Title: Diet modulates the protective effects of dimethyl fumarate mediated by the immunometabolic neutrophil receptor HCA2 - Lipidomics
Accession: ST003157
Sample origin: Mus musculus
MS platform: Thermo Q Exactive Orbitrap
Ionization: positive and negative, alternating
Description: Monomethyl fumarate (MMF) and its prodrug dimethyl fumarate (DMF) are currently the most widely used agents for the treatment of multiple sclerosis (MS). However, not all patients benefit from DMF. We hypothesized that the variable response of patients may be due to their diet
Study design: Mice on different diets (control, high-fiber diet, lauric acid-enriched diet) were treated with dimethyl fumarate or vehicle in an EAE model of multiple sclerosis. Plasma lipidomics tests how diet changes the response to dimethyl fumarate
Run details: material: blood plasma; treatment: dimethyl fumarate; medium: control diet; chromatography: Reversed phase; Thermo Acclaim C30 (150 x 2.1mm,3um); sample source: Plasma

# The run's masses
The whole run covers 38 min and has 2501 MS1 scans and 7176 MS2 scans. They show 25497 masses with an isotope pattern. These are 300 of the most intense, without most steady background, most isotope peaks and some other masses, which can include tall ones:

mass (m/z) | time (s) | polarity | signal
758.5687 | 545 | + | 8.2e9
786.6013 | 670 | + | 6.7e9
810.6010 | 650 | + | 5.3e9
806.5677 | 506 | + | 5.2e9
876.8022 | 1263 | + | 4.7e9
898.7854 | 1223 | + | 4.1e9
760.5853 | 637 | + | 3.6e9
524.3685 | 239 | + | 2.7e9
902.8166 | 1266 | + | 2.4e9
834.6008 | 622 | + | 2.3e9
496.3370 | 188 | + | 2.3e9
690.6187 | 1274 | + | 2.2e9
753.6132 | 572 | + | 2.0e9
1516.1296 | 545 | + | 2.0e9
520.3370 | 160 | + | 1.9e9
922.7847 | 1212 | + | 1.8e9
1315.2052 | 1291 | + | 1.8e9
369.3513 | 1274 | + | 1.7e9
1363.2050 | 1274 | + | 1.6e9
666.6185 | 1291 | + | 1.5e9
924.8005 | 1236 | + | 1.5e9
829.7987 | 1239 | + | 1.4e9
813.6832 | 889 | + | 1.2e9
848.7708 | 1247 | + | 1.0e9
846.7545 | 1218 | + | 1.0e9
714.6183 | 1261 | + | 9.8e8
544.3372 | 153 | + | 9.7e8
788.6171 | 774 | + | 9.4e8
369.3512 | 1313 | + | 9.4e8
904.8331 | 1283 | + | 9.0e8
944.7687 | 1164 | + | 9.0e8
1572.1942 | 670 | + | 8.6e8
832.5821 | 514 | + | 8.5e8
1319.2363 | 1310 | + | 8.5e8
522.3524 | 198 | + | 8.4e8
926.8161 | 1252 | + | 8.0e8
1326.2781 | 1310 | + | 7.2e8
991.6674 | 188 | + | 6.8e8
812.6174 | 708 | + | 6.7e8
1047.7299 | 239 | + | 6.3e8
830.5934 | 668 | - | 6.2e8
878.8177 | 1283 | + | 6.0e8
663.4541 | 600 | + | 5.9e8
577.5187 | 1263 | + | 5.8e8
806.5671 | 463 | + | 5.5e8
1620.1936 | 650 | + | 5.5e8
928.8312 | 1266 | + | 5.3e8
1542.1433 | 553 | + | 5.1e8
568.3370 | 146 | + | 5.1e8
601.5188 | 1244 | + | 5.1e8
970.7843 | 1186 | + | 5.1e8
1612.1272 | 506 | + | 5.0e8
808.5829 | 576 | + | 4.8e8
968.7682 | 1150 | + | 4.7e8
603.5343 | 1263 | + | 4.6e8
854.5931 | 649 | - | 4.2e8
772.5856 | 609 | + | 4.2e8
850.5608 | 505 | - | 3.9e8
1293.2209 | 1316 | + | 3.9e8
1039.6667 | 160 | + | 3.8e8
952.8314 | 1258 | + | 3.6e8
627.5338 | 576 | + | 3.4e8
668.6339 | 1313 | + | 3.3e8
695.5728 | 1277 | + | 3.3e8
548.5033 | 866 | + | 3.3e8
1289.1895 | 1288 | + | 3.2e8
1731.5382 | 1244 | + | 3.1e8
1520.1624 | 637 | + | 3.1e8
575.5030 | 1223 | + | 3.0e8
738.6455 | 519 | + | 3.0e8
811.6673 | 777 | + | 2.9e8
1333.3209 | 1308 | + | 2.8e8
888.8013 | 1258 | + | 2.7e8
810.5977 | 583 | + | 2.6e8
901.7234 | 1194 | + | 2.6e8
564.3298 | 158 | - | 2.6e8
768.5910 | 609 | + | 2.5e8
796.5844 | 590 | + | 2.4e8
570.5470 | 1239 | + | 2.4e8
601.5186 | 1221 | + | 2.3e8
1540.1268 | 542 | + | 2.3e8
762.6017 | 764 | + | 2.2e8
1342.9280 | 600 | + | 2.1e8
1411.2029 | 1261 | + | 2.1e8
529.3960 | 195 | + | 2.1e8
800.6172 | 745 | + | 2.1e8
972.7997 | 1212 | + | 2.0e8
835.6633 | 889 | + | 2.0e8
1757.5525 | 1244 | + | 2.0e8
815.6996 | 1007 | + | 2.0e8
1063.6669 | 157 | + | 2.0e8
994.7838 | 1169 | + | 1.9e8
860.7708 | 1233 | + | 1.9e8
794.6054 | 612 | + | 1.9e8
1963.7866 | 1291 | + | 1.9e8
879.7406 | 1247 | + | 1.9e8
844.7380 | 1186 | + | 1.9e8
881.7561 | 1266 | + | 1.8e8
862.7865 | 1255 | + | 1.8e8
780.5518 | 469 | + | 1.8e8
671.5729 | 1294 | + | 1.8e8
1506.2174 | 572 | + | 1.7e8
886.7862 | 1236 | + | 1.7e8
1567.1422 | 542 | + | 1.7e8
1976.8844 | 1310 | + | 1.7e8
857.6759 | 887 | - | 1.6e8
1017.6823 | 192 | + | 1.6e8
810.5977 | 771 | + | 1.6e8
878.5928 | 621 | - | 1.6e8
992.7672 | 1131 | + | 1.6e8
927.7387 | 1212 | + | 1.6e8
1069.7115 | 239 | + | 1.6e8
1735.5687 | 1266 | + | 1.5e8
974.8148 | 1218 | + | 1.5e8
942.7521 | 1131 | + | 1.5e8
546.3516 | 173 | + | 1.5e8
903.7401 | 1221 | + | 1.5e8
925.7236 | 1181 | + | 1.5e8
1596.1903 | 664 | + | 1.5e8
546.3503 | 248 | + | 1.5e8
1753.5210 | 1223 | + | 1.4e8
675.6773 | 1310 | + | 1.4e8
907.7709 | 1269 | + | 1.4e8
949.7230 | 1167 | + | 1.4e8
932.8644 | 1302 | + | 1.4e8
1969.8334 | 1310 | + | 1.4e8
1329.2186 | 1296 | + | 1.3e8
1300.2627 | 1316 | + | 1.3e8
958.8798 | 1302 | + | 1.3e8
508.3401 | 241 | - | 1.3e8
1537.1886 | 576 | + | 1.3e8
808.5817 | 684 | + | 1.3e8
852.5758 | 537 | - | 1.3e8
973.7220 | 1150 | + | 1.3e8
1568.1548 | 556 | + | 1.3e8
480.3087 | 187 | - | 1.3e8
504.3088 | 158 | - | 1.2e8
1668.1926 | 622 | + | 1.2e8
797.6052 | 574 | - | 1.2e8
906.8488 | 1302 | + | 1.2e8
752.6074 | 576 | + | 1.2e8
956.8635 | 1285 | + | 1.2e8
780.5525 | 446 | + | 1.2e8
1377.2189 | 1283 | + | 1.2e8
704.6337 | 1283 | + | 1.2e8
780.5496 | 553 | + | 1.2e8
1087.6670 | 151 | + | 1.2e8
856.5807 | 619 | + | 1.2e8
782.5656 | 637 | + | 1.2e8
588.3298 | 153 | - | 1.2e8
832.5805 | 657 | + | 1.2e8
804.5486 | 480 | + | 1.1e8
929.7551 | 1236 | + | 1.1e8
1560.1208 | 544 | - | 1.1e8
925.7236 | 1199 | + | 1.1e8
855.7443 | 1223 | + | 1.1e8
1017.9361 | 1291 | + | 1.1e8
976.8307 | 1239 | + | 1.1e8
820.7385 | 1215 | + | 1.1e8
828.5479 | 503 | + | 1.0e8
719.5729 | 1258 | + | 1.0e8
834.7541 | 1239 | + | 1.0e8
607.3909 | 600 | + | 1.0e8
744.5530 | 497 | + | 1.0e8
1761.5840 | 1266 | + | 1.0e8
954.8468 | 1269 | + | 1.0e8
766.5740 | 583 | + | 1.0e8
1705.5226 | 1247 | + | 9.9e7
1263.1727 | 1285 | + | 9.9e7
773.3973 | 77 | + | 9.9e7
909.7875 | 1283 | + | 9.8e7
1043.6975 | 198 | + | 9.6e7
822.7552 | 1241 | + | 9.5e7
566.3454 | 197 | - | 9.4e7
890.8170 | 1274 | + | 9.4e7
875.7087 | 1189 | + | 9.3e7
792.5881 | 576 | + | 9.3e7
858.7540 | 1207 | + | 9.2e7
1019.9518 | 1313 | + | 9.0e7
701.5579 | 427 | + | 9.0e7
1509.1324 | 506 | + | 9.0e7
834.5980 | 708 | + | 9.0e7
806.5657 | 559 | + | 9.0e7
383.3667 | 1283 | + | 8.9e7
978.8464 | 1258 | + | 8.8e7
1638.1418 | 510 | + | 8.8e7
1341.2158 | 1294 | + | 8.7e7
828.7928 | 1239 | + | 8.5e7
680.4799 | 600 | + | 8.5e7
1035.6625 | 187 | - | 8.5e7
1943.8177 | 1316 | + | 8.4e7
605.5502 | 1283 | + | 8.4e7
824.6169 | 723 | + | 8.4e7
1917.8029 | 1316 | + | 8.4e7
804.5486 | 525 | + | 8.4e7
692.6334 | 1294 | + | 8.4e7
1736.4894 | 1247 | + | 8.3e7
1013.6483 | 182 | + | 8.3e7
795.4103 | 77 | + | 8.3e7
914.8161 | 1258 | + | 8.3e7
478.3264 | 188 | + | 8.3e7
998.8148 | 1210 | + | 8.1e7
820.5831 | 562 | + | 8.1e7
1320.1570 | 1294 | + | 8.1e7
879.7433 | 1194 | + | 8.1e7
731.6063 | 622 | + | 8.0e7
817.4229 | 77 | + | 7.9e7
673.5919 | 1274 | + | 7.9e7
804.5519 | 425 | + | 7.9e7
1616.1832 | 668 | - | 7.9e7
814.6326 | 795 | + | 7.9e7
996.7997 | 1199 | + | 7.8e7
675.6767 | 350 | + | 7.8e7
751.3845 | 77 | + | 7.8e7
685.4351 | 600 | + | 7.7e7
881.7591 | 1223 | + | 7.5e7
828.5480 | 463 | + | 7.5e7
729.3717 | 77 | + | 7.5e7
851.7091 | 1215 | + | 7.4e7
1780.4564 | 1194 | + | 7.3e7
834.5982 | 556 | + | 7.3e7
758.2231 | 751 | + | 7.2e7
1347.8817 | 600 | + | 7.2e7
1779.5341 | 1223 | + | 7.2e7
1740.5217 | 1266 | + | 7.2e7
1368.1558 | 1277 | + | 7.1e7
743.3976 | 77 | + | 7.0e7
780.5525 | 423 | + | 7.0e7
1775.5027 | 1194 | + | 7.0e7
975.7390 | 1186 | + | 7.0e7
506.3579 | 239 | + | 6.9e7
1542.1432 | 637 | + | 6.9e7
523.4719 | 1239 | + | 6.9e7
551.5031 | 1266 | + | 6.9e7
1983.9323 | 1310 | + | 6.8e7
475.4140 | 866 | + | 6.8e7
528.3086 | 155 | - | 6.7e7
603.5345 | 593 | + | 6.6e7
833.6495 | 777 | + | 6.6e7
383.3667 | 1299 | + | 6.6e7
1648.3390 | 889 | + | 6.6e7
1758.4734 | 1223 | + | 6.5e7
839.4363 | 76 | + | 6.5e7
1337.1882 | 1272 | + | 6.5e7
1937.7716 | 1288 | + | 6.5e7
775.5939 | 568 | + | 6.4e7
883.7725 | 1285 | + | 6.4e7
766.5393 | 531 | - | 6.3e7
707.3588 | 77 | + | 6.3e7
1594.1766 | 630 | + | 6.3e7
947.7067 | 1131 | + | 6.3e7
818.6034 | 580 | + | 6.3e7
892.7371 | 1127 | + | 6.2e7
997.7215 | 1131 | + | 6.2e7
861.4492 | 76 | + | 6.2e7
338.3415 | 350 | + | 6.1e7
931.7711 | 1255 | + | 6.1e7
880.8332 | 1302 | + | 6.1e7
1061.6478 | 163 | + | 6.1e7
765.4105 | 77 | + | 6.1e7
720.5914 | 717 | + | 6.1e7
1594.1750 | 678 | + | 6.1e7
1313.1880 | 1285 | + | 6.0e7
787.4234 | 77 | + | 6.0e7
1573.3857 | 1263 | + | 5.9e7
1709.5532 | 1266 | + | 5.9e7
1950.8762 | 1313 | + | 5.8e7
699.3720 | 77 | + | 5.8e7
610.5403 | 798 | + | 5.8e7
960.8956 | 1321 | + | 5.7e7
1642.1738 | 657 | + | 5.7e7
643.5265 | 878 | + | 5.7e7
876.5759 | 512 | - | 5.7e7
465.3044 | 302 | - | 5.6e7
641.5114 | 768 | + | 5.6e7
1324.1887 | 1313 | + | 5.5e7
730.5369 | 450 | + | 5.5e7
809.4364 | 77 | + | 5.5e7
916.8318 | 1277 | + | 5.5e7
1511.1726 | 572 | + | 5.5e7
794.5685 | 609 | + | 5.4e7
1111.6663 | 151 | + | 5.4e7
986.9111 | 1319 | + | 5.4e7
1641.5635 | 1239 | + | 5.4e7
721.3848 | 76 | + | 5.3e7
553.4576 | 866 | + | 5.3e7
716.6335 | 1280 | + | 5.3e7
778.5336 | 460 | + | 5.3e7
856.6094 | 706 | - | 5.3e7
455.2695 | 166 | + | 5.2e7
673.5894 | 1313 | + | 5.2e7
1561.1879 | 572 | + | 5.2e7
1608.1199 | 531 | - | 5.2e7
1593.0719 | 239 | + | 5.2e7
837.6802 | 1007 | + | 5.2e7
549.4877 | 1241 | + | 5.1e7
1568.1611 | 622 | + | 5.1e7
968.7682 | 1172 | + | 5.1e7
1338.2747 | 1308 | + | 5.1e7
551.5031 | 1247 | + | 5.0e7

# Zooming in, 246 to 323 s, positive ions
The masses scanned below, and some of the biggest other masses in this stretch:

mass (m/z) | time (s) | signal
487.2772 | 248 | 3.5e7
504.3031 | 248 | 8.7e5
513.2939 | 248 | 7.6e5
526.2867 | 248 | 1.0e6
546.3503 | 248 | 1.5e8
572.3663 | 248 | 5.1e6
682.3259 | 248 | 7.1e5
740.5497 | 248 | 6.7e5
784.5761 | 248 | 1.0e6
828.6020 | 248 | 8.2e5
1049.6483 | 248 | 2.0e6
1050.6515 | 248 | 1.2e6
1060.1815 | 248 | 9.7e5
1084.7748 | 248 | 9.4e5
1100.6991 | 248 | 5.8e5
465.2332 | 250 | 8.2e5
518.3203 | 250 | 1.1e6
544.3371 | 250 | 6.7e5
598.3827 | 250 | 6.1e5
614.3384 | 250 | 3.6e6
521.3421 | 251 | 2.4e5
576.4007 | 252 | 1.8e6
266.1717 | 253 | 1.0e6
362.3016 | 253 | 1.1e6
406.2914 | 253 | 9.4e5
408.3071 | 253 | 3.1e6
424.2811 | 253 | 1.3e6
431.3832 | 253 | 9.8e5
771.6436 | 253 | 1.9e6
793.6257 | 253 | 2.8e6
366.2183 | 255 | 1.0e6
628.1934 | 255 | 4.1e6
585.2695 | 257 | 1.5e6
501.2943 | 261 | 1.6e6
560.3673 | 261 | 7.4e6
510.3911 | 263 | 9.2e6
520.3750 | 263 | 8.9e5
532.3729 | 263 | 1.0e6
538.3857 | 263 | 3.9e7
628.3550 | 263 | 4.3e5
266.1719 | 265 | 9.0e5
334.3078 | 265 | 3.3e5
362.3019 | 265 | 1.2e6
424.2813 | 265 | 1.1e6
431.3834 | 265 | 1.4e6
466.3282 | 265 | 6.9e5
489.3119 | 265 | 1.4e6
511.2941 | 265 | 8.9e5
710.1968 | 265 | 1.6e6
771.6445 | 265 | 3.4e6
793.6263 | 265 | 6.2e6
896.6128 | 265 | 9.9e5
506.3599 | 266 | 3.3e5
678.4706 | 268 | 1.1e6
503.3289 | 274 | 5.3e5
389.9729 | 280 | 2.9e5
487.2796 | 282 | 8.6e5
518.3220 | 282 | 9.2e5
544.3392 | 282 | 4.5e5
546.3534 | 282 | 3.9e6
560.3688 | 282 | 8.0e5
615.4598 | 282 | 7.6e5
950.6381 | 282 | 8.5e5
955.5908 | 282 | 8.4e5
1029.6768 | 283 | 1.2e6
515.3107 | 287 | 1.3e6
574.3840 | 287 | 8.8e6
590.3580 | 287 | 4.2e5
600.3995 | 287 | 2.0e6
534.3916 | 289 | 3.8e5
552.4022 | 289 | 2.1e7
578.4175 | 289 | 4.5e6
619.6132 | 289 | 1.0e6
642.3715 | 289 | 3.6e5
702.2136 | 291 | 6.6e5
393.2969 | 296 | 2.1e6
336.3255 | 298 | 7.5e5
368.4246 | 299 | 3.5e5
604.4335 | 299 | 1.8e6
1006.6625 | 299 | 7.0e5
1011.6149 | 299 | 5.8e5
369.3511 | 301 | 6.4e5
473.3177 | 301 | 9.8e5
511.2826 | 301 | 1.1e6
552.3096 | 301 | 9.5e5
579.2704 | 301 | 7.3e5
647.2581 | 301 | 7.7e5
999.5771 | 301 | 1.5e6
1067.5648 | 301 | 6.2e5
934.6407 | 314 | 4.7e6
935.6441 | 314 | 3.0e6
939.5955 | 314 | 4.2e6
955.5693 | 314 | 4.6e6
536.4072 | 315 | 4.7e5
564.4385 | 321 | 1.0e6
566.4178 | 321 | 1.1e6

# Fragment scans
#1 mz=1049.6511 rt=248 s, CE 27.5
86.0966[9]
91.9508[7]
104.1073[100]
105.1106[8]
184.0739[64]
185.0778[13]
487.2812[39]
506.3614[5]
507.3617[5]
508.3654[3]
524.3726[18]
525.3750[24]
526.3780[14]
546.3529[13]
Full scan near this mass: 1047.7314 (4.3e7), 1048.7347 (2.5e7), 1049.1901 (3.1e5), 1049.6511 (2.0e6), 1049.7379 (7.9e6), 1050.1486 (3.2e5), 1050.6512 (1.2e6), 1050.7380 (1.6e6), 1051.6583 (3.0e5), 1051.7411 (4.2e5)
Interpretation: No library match. No formula scored well. Low-mass fragments fit 104.1073 C5H14NO+, 86.0966 C5H12N+. The spectrum may be mixed.

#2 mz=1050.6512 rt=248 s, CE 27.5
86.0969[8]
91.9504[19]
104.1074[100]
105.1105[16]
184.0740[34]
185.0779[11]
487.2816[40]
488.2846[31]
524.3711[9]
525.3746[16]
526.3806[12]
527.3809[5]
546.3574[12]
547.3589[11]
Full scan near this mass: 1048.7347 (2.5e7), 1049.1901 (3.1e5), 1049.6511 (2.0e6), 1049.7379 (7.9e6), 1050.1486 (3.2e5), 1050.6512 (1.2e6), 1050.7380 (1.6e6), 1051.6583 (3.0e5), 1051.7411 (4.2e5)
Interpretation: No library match. No formula scored well. Low-mass fragments fit 104.1074 C5H14NO+, 86.0969 C5H12N+. The spectrum may be mixed.

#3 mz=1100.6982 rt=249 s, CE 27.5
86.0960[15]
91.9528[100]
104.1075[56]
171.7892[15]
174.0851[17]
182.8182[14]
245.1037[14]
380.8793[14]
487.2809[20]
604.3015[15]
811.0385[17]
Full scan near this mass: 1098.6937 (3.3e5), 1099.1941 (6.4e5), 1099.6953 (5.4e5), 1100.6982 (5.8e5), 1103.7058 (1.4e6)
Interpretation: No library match. No formula scored well. Low-mass fragments fit 104.1075 C5H14NO+, 86.0960 C5H12N+.

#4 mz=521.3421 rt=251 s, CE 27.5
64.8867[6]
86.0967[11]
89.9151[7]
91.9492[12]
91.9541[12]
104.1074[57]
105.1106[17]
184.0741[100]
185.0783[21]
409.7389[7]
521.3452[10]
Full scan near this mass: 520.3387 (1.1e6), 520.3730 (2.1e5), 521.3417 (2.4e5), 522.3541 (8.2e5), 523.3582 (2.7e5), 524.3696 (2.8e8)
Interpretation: Likely the lipid LPC 18:2 (C26H50NO7P, [M+H]+). The selected precursor is its M+1 isotope peak. Confidence 0.76.

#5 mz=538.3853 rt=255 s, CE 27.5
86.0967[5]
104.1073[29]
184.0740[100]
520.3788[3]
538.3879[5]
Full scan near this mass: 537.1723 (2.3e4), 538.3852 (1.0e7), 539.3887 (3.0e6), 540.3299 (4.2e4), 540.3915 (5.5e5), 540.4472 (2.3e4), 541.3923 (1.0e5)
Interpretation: Fragments are those of a lysophosphatidylcholine. Mass fits LPC 19:0, C27H56NO7P, as [M+H]+. Branching and the place of the chain on the backbone are not determined.
Peak assignments: 86.0967 C5H12N+ | 104.1073 C5H14NO+ | 184.0740 C5H15NO4P+ | 538.3879 C27H57NO7P+ precursor

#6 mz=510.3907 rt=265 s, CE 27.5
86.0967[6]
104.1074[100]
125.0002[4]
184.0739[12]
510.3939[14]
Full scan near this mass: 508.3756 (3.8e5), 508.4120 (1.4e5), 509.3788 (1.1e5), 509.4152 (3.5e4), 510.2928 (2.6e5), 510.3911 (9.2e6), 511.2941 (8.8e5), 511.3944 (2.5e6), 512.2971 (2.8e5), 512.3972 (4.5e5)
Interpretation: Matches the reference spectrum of LPC O-18:0: C26H56NO6P, ion [M+H]+.
Peak assignments: 86.0967 C5H12N+ | 104.1074 C5H14NO+ | 125.0002 C2H6O4P+ | 184.0739 C5H15NO4P+ | 510.3939 C26H57NO6P+ precursor

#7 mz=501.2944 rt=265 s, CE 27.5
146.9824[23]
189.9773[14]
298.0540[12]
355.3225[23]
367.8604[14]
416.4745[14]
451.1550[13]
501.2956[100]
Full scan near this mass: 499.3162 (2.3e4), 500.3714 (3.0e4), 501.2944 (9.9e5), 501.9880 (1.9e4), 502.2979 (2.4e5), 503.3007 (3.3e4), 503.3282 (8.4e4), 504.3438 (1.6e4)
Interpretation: Composition C24H47NaO7P+; not identified further. This ion alone may not settle the call.

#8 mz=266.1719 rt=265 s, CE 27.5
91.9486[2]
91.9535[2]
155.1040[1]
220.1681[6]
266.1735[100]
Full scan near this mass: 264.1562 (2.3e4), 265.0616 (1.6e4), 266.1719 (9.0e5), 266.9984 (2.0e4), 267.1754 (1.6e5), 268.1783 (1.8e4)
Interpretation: Tentative composition C13H25NNaO3+. A better scan would help confirm this. Confidence 0.81.
Peak assignments: 155.1040 C7H16NaO2+ | 220.1681 C12H23NNaO+ (CH2O2 lost) | 266.1735 C13H25NNaO3+ precursor

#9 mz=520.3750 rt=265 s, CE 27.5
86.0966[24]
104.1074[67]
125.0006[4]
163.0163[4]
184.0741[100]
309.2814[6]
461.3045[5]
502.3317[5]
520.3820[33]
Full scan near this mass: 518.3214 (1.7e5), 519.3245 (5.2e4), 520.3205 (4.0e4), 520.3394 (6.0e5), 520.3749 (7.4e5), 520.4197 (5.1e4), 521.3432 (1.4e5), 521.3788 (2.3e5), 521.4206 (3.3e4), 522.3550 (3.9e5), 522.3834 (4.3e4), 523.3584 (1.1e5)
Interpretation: Appears at about the same time as scan 5, and the two masses fit one molecule, C27H56NO7P, as [M+H]+ there and [M+H-H2O]+ here. That would make the ion C27H55NO6P+.
Peak assignments: 86.0966 C5H12N+ | 104.1074 C5H14NO+ | 125.0006 C2H6O4P+ | 184.0741 C5H15NO4P+ | 309.2814 C20H37O2+ | 461.3045 C24H46O6P+ (C3H9N lost) | 520.3820 C27H55NO6P+ precursor

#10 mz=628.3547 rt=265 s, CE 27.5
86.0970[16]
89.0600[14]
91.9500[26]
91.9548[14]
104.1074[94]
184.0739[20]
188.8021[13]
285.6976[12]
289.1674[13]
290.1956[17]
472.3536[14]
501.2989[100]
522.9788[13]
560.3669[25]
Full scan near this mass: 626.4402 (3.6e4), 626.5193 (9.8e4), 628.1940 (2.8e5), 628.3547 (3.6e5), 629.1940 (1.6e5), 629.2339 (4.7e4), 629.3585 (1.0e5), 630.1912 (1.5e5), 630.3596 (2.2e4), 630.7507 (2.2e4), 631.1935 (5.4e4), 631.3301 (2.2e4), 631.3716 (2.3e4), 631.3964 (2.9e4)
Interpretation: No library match. Tentative formulas, best first: C30H56NNaO9P+ 0.09. Low-mass fragments fit 104.1074 C5H14NO+, 89.0600 C4H9O2+, 86.0970 C5H12N+.

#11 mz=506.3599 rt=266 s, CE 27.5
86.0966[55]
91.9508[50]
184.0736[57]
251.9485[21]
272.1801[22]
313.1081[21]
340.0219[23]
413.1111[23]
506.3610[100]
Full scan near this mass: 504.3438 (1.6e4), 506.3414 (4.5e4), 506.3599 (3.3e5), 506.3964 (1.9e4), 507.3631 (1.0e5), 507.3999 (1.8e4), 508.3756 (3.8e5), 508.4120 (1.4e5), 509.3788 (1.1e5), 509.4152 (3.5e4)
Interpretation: Composition C26H53NO6P+; not identified further.

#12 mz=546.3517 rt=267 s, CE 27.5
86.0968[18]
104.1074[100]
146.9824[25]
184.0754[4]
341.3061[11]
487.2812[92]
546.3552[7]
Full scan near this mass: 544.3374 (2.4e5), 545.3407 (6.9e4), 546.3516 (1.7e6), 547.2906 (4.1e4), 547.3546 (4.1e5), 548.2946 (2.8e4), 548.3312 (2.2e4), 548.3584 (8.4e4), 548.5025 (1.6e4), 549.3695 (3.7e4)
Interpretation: Ion C26H54NNaO7P+, likely [M+Na]+ of C26H54NO7P; structure open. Confidence 0.96.
Peak assignments: 86.0968 C5H12N+ | 104.1074 C5H14NO+ | 146.9824 C2H5NaO4P+ | 341.3061 C21H41O3+ | 487.2812 C23H45NaO7P+ (C3H9N lost) | 546.3552 C26H54NNaO7P+ precursor

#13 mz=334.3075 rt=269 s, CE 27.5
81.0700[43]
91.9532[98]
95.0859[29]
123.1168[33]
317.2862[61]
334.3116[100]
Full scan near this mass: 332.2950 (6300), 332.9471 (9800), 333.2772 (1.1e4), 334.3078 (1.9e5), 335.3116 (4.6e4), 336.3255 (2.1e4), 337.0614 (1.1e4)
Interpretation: Tentative composition C22H40NO+. Confidence 0.78.
Peak assignments: 81.0700 C6H9+ | 95.0859 C7H11+ | 123.1168 C9H15+ | 317.2862 C22H37O+ (NH3 lost) | 334.3116 C22H40NO+ precursor

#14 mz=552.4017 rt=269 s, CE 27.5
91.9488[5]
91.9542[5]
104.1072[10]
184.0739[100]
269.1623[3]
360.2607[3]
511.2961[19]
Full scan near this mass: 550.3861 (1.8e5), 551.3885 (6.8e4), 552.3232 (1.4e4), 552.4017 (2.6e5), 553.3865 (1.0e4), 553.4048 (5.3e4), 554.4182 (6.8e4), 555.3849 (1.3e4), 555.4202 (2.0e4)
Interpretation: Level 3: LPC 20:0 | C28H58NO7P | [M+H]+.
Peak assignments: 104.1072 C5H14NO+ | 184.0739 C5H15NO4P+

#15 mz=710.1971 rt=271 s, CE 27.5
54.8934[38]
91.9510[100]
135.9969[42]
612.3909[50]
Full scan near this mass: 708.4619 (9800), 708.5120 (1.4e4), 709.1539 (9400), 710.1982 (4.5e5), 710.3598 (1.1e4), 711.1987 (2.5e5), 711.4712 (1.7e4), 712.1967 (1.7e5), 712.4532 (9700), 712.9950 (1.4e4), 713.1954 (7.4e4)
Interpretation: Likely siloxane background ion. A better scan would help confirm this. Confidence 0.93.

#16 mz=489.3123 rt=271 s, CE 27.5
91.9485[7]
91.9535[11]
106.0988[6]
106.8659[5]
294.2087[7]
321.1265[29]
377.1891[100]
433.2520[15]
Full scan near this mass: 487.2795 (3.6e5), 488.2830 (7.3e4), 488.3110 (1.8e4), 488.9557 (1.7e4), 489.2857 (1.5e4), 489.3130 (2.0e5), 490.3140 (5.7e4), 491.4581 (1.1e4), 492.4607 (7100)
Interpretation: Ion C29H46O4P+, likely [M+H]+ of C29H45O4P; structure open. Confidence 0.90.
Peak assignments: 321.1265 C17H22O4P+ | 377.1891 C21H30O4P+ | 433.2520 C25H38O4P+ (C4H8 lost)
Candidates for C29H45O4P [M+H]+, with the chance of each: bis(2,4-ditert-butylphenyl) methyl phosphate, COP(=O)(Oc1ccc(C(C)(C)C)cc1C(C)(C)C)Oc1ccc(C(C)(C)C)cc1C(C)(C)C, p=0.37 | something else, p=0.63

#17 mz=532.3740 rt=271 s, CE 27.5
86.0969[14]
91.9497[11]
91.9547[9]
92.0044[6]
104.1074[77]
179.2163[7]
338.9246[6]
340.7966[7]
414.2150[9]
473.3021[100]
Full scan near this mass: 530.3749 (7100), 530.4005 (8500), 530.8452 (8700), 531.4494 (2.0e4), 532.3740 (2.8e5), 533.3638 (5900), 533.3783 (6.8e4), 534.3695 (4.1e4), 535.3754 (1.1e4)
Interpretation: Elutes with scan 6, and together they fit one molecule, C26H56NO6P, as [M+H]+ there and [M+Na]+ here. Likely the lipid LPC O-18:0 (C26H56NO6P, [M+Na]+). Confidence 0.81.
Peak assignments: 86.0969 C5H12N+ | 104.1074 C5H14NO+ | 473.3021 C23H47NaO6P+ (C3H9N lost)

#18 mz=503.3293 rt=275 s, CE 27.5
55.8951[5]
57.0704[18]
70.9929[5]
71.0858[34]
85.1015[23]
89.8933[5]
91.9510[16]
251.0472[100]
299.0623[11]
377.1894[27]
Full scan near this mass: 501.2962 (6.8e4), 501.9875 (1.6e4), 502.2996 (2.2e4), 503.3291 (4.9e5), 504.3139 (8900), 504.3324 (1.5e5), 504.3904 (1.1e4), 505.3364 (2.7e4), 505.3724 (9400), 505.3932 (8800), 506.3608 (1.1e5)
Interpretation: Ion C30H48O4P+, likely [M+H]+ of C30H47O4P; structure open. Confidence 0.75.
Peak assignments: 57.0704 C4H9+ | 71.0858 C5H11+ | 85.1015 C6H13+ | 251.0472 C12H12O4P+ | 377.1894 C21H30O4P+
Candidates for C30H47O4P [M+H]+, with the chance of each: bis(4-nonylphenyl) hydrogen phosphate, CCCCCCCCCc1ccc(OP(=O)(O)Oc2ccc(CCCCCCCCC)cc2)cc1, p=0.23 | CC(C)CCCCCCc1ccc(OP(=O)(O)Oc2ccc(CCCCCCC(C)C)cc2)cc1 (in silico), p=0.05 | something else, p=0.72

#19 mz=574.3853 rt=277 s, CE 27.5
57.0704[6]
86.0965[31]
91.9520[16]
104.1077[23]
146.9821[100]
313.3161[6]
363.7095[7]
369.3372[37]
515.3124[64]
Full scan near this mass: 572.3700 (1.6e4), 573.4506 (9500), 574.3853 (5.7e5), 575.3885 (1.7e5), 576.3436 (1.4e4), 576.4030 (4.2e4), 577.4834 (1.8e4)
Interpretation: Appears at about the same time as scan 14, and the two masses fit one molecule, C28H58NO7P, as [M+H]+ there and [M+Na]+ here. The ion is then C28H58NNaO7P+.
Peak assignments: 57.0704 C4H9+ | 86.0965 C5H12N+ | 104.1077 C5H14NO+ | 146.9821 C2H5NaO4P+ | 369.3372 C23H45O3+ | 515.3124 C25H49NaO7P+ (C3H9N lost)
Candidates for C28H58NO7P [M+Na]+, with the chance of each: CC(C)CCCCCCCCCCCCCC(C)CC(=O)OCC(O)COP(=O)([O-])OCC[N+](C)(C)C, p=0.25 | CCCCCCCCCCCCCCCCOC(C)(C)C(COP(=O)([O-])OCC[N+](C)(C)C)OC(C)=O, p=0.08 | something else, p=0.67

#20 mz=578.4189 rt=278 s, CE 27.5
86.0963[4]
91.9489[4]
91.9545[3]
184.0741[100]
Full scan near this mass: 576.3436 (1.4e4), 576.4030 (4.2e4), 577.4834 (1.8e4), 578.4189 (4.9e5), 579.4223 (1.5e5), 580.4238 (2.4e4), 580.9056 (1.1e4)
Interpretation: [M+H]+ of LPC 22:1, C30H60NO7P (rule-based lipid annotation). The chain is known only by its carbons and double bonds.
Peak assignments: 184.0741 C5H15NO4P+

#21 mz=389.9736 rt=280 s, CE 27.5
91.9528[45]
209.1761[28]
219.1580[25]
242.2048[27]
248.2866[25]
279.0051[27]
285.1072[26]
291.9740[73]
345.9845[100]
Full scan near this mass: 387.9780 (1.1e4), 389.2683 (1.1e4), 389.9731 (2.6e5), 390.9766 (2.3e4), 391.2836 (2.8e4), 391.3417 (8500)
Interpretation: Likely inorganic or metal-containing ion. A better scan would help confirm this. Confidence 0.78.

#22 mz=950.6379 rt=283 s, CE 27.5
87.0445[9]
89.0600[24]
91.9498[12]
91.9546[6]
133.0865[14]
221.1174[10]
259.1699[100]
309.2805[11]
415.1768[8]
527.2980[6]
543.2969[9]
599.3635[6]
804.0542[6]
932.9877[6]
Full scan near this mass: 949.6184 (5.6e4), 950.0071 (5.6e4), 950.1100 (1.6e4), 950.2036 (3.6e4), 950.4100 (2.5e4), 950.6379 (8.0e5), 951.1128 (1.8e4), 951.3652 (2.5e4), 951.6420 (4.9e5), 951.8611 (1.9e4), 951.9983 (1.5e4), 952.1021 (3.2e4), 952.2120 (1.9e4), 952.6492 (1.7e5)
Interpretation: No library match. No formula scored well. Low-mass fragments fit 89.0600 C4H9O2+, 87.0445 C4H7O2+.

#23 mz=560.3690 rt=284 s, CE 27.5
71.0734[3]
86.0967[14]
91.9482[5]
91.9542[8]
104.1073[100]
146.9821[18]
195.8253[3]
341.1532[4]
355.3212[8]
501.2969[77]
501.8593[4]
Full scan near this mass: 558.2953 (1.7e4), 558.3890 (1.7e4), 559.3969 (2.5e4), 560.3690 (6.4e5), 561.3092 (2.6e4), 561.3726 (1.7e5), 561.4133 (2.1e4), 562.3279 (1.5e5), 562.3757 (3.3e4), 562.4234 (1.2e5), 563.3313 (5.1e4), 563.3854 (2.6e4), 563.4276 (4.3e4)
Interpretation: Likely the lipid LPC 19:0 (C27H56NO7P, [M+Na]+). Confidence 0.88.
Peak assignments: 86.0967 C5H12N+ | 104.1073 C5H14NO+ | 146.9821 C2H5NaO4P+ | 355.3212 C22H43O3+ | 501.2969 C24H47NaO7P+ (C3H9N lost)

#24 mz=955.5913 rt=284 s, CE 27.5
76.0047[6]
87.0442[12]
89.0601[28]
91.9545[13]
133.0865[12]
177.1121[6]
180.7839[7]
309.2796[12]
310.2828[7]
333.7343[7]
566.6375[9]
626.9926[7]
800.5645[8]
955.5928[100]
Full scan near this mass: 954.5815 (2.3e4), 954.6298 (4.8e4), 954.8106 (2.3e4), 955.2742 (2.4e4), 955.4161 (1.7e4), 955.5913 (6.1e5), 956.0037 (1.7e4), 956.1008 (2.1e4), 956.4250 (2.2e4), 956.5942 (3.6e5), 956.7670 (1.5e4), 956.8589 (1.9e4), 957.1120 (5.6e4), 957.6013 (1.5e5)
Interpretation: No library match. No formula scored well. Low-mass fragments fit 89.0601 C4H9O2+, 87.0442 C4H7O2+.

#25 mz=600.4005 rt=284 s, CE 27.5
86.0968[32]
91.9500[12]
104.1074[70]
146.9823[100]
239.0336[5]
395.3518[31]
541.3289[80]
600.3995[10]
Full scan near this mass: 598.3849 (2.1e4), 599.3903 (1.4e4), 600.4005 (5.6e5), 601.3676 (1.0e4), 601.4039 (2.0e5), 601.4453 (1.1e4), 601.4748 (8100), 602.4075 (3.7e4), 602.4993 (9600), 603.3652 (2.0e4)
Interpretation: Comes out with scan 20, and the two masses fit one molecule, C30H60NO7P, as [M+H]+ there and [M+Na]+ here. So this ion is probably C30H60NNaO7P+.
Peak assignments: 86.0968 C5H12N+ | 104.1074 C5H14NO+ | 146.9823 C2H5NaO4P+ | 541.3289 C27H51NaO7P+ (C3H9N lost) | 600.3995 C30H60NNaO7P+ precursor

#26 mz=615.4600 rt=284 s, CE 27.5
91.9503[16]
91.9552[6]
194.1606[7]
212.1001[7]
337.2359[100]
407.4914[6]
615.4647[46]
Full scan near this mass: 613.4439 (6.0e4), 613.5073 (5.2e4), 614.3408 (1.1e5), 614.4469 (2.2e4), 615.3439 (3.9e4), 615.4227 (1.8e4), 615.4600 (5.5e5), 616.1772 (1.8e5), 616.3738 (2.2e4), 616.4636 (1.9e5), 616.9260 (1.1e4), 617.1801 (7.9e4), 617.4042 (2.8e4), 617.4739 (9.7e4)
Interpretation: Tentative composition C36H64NaO6+. A better scan would help confirm this. Confidence 0.77.

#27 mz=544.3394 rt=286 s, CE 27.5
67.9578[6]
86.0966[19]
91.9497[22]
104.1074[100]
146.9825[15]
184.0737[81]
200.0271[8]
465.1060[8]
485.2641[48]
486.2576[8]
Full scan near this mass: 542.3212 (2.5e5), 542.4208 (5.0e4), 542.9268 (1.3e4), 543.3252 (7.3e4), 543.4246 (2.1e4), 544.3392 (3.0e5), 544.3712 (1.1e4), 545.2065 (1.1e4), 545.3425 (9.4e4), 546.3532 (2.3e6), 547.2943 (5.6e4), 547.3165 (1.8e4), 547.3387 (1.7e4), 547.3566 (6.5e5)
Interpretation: Ion C26H52NNaO7P+, likely [M+Na]+ of C26H52NO7P; structure open. Confidence 0.77.
Peak assignments: 86.0966 C5H12N+ | 104.1074 C5H14NO+ | 146.9825 C2H5NaO4P+ | 485.2641 C23H43NaO7P+ (C3H9N lost) | 486.2576 C22H42NNaO7P+ (C4H10 lost)

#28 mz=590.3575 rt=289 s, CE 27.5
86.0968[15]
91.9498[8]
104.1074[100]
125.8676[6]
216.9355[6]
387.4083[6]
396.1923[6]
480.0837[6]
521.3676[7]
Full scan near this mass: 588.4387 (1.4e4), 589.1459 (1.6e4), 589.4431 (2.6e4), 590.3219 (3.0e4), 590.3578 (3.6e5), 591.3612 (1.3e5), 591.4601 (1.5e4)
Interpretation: This mass peaks at the same time as that of scan 14, and the two masses fit one molecule, C28H58NO7P, as [M+H]+ there and [M+K]+ here. Likely the lipid PC O-20:0 (C28H58NO7P, [M+K]+). This ion alone may not settle the call. Confidence 0.77.
Peak assignments: 86.0968 C5H12N+ | 104.1074 C5H14NO+ | 396.1923 C15H36KNO6P+

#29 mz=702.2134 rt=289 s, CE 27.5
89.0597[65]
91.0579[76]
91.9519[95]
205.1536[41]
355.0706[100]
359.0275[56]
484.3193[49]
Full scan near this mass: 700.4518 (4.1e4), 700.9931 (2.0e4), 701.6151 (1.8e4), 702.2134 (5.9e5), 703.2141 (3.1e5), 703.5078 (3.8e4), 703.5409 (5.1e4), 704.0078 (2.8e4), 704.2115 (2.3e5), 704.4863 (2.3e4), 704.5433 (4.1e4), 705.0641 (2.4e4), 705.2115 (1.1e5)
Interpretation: Likely siloxane background ion. A better scan would help confirm this. Confidence 0.93.

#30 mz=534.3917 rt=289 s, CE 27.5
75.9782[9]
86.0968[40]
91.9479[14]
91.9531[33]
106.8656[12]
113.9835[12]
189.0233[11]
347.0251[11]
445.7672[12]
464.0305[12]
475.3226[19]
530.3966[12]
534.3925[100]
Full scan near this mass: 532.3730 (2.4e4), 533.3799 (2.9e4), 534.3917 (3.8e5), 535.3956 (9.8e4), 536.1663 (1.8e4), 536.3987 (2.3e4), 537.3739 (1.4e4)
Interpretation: Composition C28H57NO6P+; not identified further. This ion alone may not settle the call.

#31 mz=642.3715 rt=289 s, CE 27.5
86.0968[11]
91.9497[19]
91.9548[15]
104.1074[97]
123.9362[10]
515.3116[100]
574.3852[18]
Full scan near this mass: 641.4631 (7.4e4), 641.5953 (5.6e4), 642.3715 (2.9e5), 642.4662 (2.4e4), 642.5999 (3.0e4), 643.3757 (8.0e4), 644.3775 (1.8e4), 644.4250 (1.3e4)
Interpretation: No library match. No formula scored well. Low-mass fragments fit 104.1074 C5H14NO+, 86.0968 C5H12N+.

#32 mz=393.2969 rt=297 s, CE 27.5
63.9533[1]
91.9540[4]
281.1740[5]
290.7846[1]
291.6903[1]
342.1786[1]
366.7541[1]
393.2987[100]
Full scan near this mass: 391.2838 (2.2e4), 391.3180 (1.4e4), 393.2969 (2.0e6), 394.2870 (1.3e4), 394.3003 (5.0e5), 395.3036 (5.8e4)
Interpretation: Tentative composition C22H42NaO4+. A better scan would help confirm this.

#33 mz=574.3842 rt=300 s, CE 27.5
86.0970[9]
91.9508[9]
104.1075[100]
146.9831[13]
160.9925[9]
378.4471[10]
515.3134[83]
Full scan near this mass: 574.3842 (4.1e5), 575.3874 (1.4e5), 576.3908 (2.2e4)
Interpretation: This mass peaks at the same time as that of scan 14, and the two masses fit one molecule, C28H58NO7P, as [M+H]+ there and [M+Na]+ here. Likely the lipid PC O-20:0 (C28H58NO7P, [M+Na]+). This ion alone may not settle the call. Confidence 0.78.
Peak assignments: 86.0970 C5H12N+ | 104.1075 C5H14NO+ | 146.9831 C2H5NaO4P+ | 515.3134 C25H49NaO7P+ (C3H9N lost)

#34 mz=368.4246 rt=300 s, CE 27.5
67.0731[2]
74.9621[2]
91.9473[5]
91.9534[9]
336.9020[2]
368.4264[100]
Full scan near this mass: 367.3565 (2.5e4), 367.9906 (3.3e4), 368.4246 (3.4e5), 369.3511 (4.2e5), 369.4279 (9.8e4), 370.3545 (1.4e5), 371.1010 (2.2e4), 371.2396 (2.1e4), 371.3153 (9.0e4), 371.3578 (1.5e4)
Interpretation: Tentative composition C25H54N+.

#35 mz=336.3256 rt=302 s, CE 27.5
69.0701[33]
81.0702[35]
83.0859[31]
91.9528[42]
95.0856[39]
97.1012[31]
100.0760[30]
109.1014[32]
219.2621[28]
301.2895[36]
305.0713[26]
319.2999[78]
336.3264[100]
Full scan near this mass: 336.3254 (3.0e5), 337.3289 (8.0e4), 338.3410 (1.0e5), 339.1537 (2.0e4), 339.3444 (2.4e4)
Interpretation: Tentatively the lipid FA 22:2 amide (C22H41NO, [M+H]+). Confidence 0.67.
Peak assignments: 69.0701 C5H9+ | 81.0702 C6H9+ | 83.0859 C6H11+ | 95.0856 C7H11+ | 97.1012 C7H13+ | 100.0760 C5H10NO+ | 109.1014 C8H13+ | 301.2895 C22H37+ (H2O + NH3 lost) | 319.2999 C22H39O+ (NH3 lost) | 336.3264 C22H42NO+ precursor

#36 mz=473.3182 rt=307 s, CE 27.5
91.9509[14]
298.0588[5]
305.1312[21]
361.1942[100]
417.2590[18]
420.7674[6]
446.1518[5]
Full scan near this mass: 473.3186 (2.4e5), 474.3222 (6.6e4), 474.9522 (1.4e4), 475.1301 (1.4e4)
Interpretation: Tentative composition C29H46O3P+. Confidence 0.72.
Peak assignments: 305.1312 C17H22O3P+ | 361.1942 C21H30O3P+ | 417.2590 C25H38O3P+ (C4H8 lost)

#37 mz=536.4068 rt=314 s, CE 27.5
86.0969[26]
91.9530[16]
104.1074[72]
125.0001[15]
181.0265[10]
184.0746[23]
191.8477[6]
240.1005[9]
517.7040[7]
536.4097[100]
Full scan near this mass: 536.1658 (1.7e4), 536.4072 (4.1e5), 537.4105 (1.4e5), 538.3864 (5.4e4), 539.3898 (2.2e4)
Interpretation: Tentatively the lipid LPC O-20:1 (C28H58NO6P, [M+H]+). Confidence 0.89.
Peak assignments: 86.0969 C5H12N+ | 104.1074 C5H14NO+ | 125.0001 C2H6O4P+ | 181.0265 C5H10O5P+ | 184.0746 C5H15NO4P+ | 240.1005 C8H19NO5P+ | 536.4097 C28H59NO6P+ precursor

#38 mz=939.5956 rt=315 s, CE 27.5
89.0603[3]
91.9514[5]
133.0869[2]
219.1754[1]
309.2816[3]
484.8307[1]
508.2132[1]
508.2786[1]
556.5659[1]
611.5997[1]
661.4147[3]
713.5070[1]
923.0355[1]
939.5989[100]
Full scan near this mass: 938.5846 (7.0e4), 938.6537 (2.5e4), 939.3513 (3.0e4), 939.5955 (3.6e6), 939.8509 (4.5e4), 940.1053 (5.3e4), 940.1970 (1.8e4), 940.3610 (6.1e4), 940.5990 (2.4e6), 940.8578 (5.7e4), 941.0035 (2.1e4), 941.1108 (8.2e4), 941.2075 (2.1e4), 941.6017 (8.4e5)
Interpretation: Tentative composition C56H84NaO10+. Confidence 0.75.
Peak assignments: 219.1754 C15H23O+ | 309.2816 C20H37O2+ | 713.5070 C43H69O8+ | 939.5989 C56H84NaO10+ precursor

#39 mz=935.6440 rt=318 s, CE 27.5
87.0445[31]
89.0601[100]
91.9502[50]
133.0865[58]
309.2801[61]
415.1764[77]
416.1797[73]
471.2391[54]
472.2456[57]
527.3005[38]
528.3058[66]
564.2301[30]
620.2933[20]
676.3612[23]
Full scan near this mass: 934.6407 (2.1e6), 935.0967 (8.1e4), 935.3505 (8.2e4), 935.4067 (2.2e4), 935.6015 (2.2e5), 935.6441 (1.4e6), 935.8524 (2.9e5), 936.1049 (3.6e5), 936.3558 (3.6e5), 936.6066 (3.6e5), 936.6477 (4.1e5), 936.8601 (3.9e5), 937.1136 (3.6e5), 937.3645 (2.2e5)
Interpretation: [M+NH4]+ of C56H84O10; best candidate, uncertain: CC(C)(C)c1cc(CCC(=O)OCC(CO)(COC(=O)CCc2cc(C(C)(C)C)c(O)c(C(C)(C)C)c2)COC(=O)CCc2cc(C(C)(C)C)c(O)c(C(C)(C)C)c2)cc(C(C)(C)C)c1O. The selected precursor is its M+1 isotope peak. Confidence 0.64.

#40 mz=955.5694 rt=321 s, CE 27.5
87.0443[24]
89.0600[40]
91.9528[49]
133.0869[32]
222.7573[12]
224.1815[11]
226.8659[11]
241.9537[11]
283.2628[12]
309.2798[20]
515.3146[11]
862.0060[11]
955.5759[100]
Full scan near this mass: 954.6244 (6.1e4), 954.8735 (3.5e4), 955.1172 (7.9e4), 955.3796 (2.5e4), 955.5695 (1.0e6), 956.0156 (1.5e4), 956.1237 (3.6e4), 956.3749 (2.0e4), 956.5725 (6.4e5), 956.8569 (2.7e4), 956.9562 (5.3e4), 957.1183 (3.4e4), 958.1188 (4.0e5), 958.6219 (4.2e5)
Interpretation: Comes out with scan 38, and together they fit one molecule, C56H84O10, as [M+Na]+ there and [M+K]+ here. That would make the ion C56H84KO10+.
Peak assignments: 87.0443 C4H7O2+ | 283.2628 C18H35O2+ | 309.2798 C20H37O2+ | 955.5759 C56H84KO10+ precursor

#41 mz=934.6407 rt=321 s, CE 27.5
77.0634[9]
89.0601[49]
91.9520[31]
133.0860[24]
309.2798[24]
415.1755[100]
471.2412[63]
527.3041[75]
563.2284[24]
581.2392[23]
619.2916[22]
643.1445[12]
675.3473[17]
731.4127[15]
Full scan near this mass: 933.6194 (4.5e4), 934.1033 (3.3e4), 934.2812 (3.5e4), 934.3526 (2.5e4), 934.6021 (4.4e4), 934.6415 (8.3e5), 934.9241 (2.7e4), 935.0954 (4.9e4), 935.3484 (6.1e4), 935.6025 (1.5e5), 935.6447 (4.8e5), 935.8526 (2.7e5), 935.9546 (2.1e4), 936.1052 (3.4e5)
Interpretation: Comes out with scan 38, and together they fit one molecule, C56H84O10, as [M+Na]+ there and [M+NH4]+ here. [M+NH4]+ of C56H84O10; best candidate, uncertain: CC(C)(C)c1cc(CCC(=O)OCC(CO)(COC(=O)CCc2cc(C(C)(C)C)c(O)c(C(C)(C)C)c2)COC(=O)CCc2cc(C(C)(C)C)c(O)c(C(C)(C)C)c2)cc(C(C)(C)C)c1O. A better scan would help confirm this. Confidence 0.64.
Peak assignments: 309.2798 C20H37O2+ | 415.1755 C23H27O7+ | 471.2412 C27H35O7+ | 527.3041 C31H43O7+ | 581.2392 C32H37O10+
Candidates for C56H84O10 [M+NH4]+, with the chance of each: CC(C)(C)c1cc(CCC(=O)OCC(CO)(COC(=O)CCc2cc(C(C)(C)C)c(O)c(C(C)(C)C)c2)COC(=O)CCc2cc(C(C)(C)C)c(O)c(C(C)(C)C)c2)cc(C(C)(C)C)c1O, p=0.64 | something else, p=0.36

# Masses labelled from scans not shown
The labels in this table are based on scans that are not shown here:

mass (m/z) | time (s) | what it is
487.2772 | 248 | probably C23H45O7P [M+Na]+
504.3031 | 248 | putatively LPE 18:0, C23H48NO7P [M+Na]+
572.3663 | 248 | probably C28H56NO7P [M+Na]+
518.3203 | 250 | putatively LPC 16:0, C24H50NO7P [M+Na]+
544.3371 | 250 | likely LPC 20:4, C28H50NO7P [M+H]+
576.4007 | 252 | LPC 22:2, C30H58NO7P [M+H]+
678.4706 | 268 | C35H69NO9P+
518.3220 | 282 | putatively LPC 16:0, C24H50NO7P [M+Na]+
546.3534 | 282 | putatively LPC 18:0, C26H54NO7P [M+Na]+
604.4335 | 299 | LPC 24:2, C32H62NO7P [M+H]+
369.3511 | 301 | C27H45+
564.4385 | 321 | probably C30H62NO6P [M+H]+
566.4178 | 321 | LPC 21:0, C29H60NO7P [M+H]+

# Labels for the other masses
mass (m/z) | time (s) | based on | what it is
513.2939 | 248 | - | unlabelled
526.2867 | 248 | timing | probably [M+2Na-H]+ of the molecule that gives 504.3031 (putatively LPE 18:0)
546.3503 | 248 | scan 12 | probably C26H54NO7P [M+Na]+
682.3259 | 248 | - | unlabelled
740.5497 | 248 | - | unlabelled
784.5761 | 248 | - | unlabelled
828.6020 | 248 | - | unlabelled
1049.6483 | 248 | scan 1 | unlabelled
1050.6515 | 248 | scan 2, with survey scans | probably an isotope peak of 1049.6483
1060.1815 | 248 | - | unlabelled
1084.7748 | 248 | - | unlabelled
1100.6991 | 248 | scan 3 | unlabelled
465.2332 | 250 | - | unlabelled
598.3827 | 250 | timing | probably [M+Na]+ of the molecule that gives 576.4007 (LPC 22:2)
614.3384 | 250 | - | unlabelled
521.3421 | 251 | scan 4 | perhaps an isotope peak of C26H51NO7P+
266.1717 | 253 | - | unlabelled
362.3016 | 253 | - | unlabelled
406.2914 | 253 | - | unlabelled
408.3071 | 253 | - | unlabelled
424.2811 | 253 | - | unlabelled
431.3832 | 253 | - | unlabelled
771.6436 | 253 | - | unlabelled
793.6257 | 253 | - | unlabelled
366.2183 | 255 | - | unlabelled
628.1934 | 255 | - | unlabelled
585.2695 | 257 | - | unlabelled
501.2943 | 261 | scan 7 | probably C24H47NaO7P+
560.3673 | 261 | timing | probably [M+Na]+ of the molecule that gives 538.3857 (LPC 19:0)
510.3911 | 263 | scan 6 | putatively LPC O-18:0, C26H56NO6P [M+H]+
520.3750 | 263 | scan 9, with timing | probably [M+H-H2O]+ of the molecule that gives 538.3857 (LPC 19:0)
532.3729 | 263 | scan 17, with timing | probably [M+Na]+ of the molecule that gives 510.3911 (putatively LPC O-18:0)
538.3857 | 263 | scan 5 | LPC 19:0, C27H56NO7P [M+H]+
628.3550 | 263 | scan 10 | unlabelled
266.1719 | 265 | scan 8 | tentatively C13H25NNaO3+
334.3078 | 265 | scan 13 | tentatively C22H40NO+
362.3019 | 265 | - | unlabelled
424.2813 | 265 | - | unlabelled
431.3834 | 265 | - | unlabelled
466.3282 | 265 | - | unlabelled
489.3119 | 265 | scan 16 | probably C29H45O4P [M+H]+
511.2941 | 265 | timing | probably [M+Na]+ of the molecule that gives 489.3119 (C29H45O4P)
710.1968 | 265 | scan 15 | probably a siloxane background ion
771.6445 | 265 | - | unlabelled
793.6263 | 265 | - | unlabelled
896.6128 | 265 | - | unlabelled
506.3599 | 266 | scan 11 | probably C26H53NO6P+
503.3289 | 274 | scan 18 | probably C30H47O4P [M+H]+
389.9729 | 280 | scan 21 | probably an inorganic or metal-containing ion
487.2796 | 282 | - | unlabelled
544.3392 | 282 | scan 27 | probably C26H52NO7P [M+Na]+
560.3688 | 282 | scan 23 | likely LPC 19:0, C27H56NO7P [M+Na]+
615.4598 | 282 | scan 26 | tentatively C36H64NaO6+
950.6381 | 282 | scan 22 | unlabelled
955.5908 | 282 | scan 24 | unlabelled
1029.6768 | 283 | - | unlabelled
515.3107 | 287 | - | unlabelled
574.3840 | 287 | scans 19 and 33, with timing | probably [M+Na]+ of the molecule that gives 552.4022 (LPC 20:0)
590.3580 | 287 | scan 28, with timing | probably [M+K]+ of the molecule that gives 552.4022 (LPC 20:0)
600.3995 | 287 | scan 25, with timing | probably [M+Na]+ of the molecule that gives 578.4175 (LPC 22:1)
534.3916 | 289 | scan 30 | probably C28H57NO6P+
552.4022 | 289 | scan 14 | LPC 20:0, C28H58NO7P [M+H]+
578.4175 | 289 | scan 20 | LPC 22:1, C30H60NO7P [M+H]+
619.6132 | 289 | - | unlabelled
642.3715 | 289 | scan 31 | unlabelled
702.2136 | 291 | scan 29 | probably a siloxane background ion
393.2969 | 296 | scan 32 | tentatively C22H42NaO4+
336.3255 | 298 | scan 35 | tentatively FA 22:2 amide, C22H41NO [M+H]+, usually a lab contaminant
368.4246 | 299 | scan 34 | tentatively C25H54N+
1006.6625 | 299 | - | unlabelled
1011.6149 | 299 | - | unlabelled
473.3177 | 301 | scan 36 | tentatively C29H46O3P+
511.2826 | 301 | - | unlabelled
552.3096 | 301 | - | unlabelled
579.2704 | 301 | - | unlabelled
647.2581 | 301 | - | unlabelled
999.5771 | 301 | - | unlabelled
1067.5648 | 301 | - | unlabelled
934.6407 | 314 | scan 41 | tentatively CC(C)(C)c1cc(CCC(=O)OCC(CO)(COC(=O)CCc2cc(C(C)(C)C)c(O)c(C(C)(C)C)c2)COC(=O)CCc2cc(C(C)(C)C)c(O)c(C(C)(C)C)c2)cc(C(C)(C)C)c1O, C56H84O10 [M+NH4]+, usually a lab contaminant
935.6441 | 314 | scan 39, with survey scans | probably an isotope peak of 934.6407
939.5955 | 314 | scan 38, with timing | probably [M+Na]+ of the molecule that gives 934.6407 (C56H84O10), usually a lab contaminant
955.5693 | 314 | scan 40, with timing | probably [M+K]+ of the molecule that gives 934.6407 (C56H84O10), usually a lab contaminant
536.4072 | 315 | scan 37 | tentatively LPC O-20:1, C28H58NO6P [M+H]+

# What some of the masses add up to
- At 248 s, 2 masses probably come from one molecule, putatively LPE 18:0 (C23H48NO7P): 504.3031 [M+Na]+ and 526.2867 [M+2Na-H]+.
- At 252 s, 2 masses probably come from one molecule, LPC 22:2 (C30H58NO7P): 576.4007 [M+H]+ and 598.3827 [M+Na]+.
- At 263 s, 3 masses probably come from one molecule, LPC 19:0 (C27H56NO7P): 538.3857 [M+H]+, 560.3673 [M+Na]+ and 520.3750 [M+H-H2O]+.
- At 263 s, 2 masses probably come from one molecule, putatively LPC O-18:0 (C26H56NO6P): 510.3911 [M+H]+ and 532.3729 [M+Na]+.
- At 265 s, 2 masses probably come from one molecule, C29H45O4P: 489.3119 [M+H]+ and 511.2941 [M+Na]+.
- At 289 s, 3 masses probably come from one molecule, LPC 20:0 (C28H58NO7P): 552.4022 [M+H]+, 574.3840 [M+Na]+ and 590.3580 [M+K]+.
- At 289 s, 2 masses probably come from one molecule, LPC 22:1 (C30H60NO7P): 578.4175 [M+H]+ and 600.3995 [M+Na]+.
- At 314 s, 3 masses probably come from one molecule, tentatively CC(C)(C)c1cc(CCC(=O)OCC(CO)(COC(=O)CCc2cc(C(C)(C)C)c(O)c(C(C)(C)C)c2)COC(=O)CCc2cc(C(C)(C)C)c(O)c(C(C)(C)C)c2)cc(C(C)(C)C)c1O (C56H84O10), usually a lab contaminant: 934.6407 [M+NH4]+, 939.5955 [M+Na]+ and 955.5693 [M+K]+.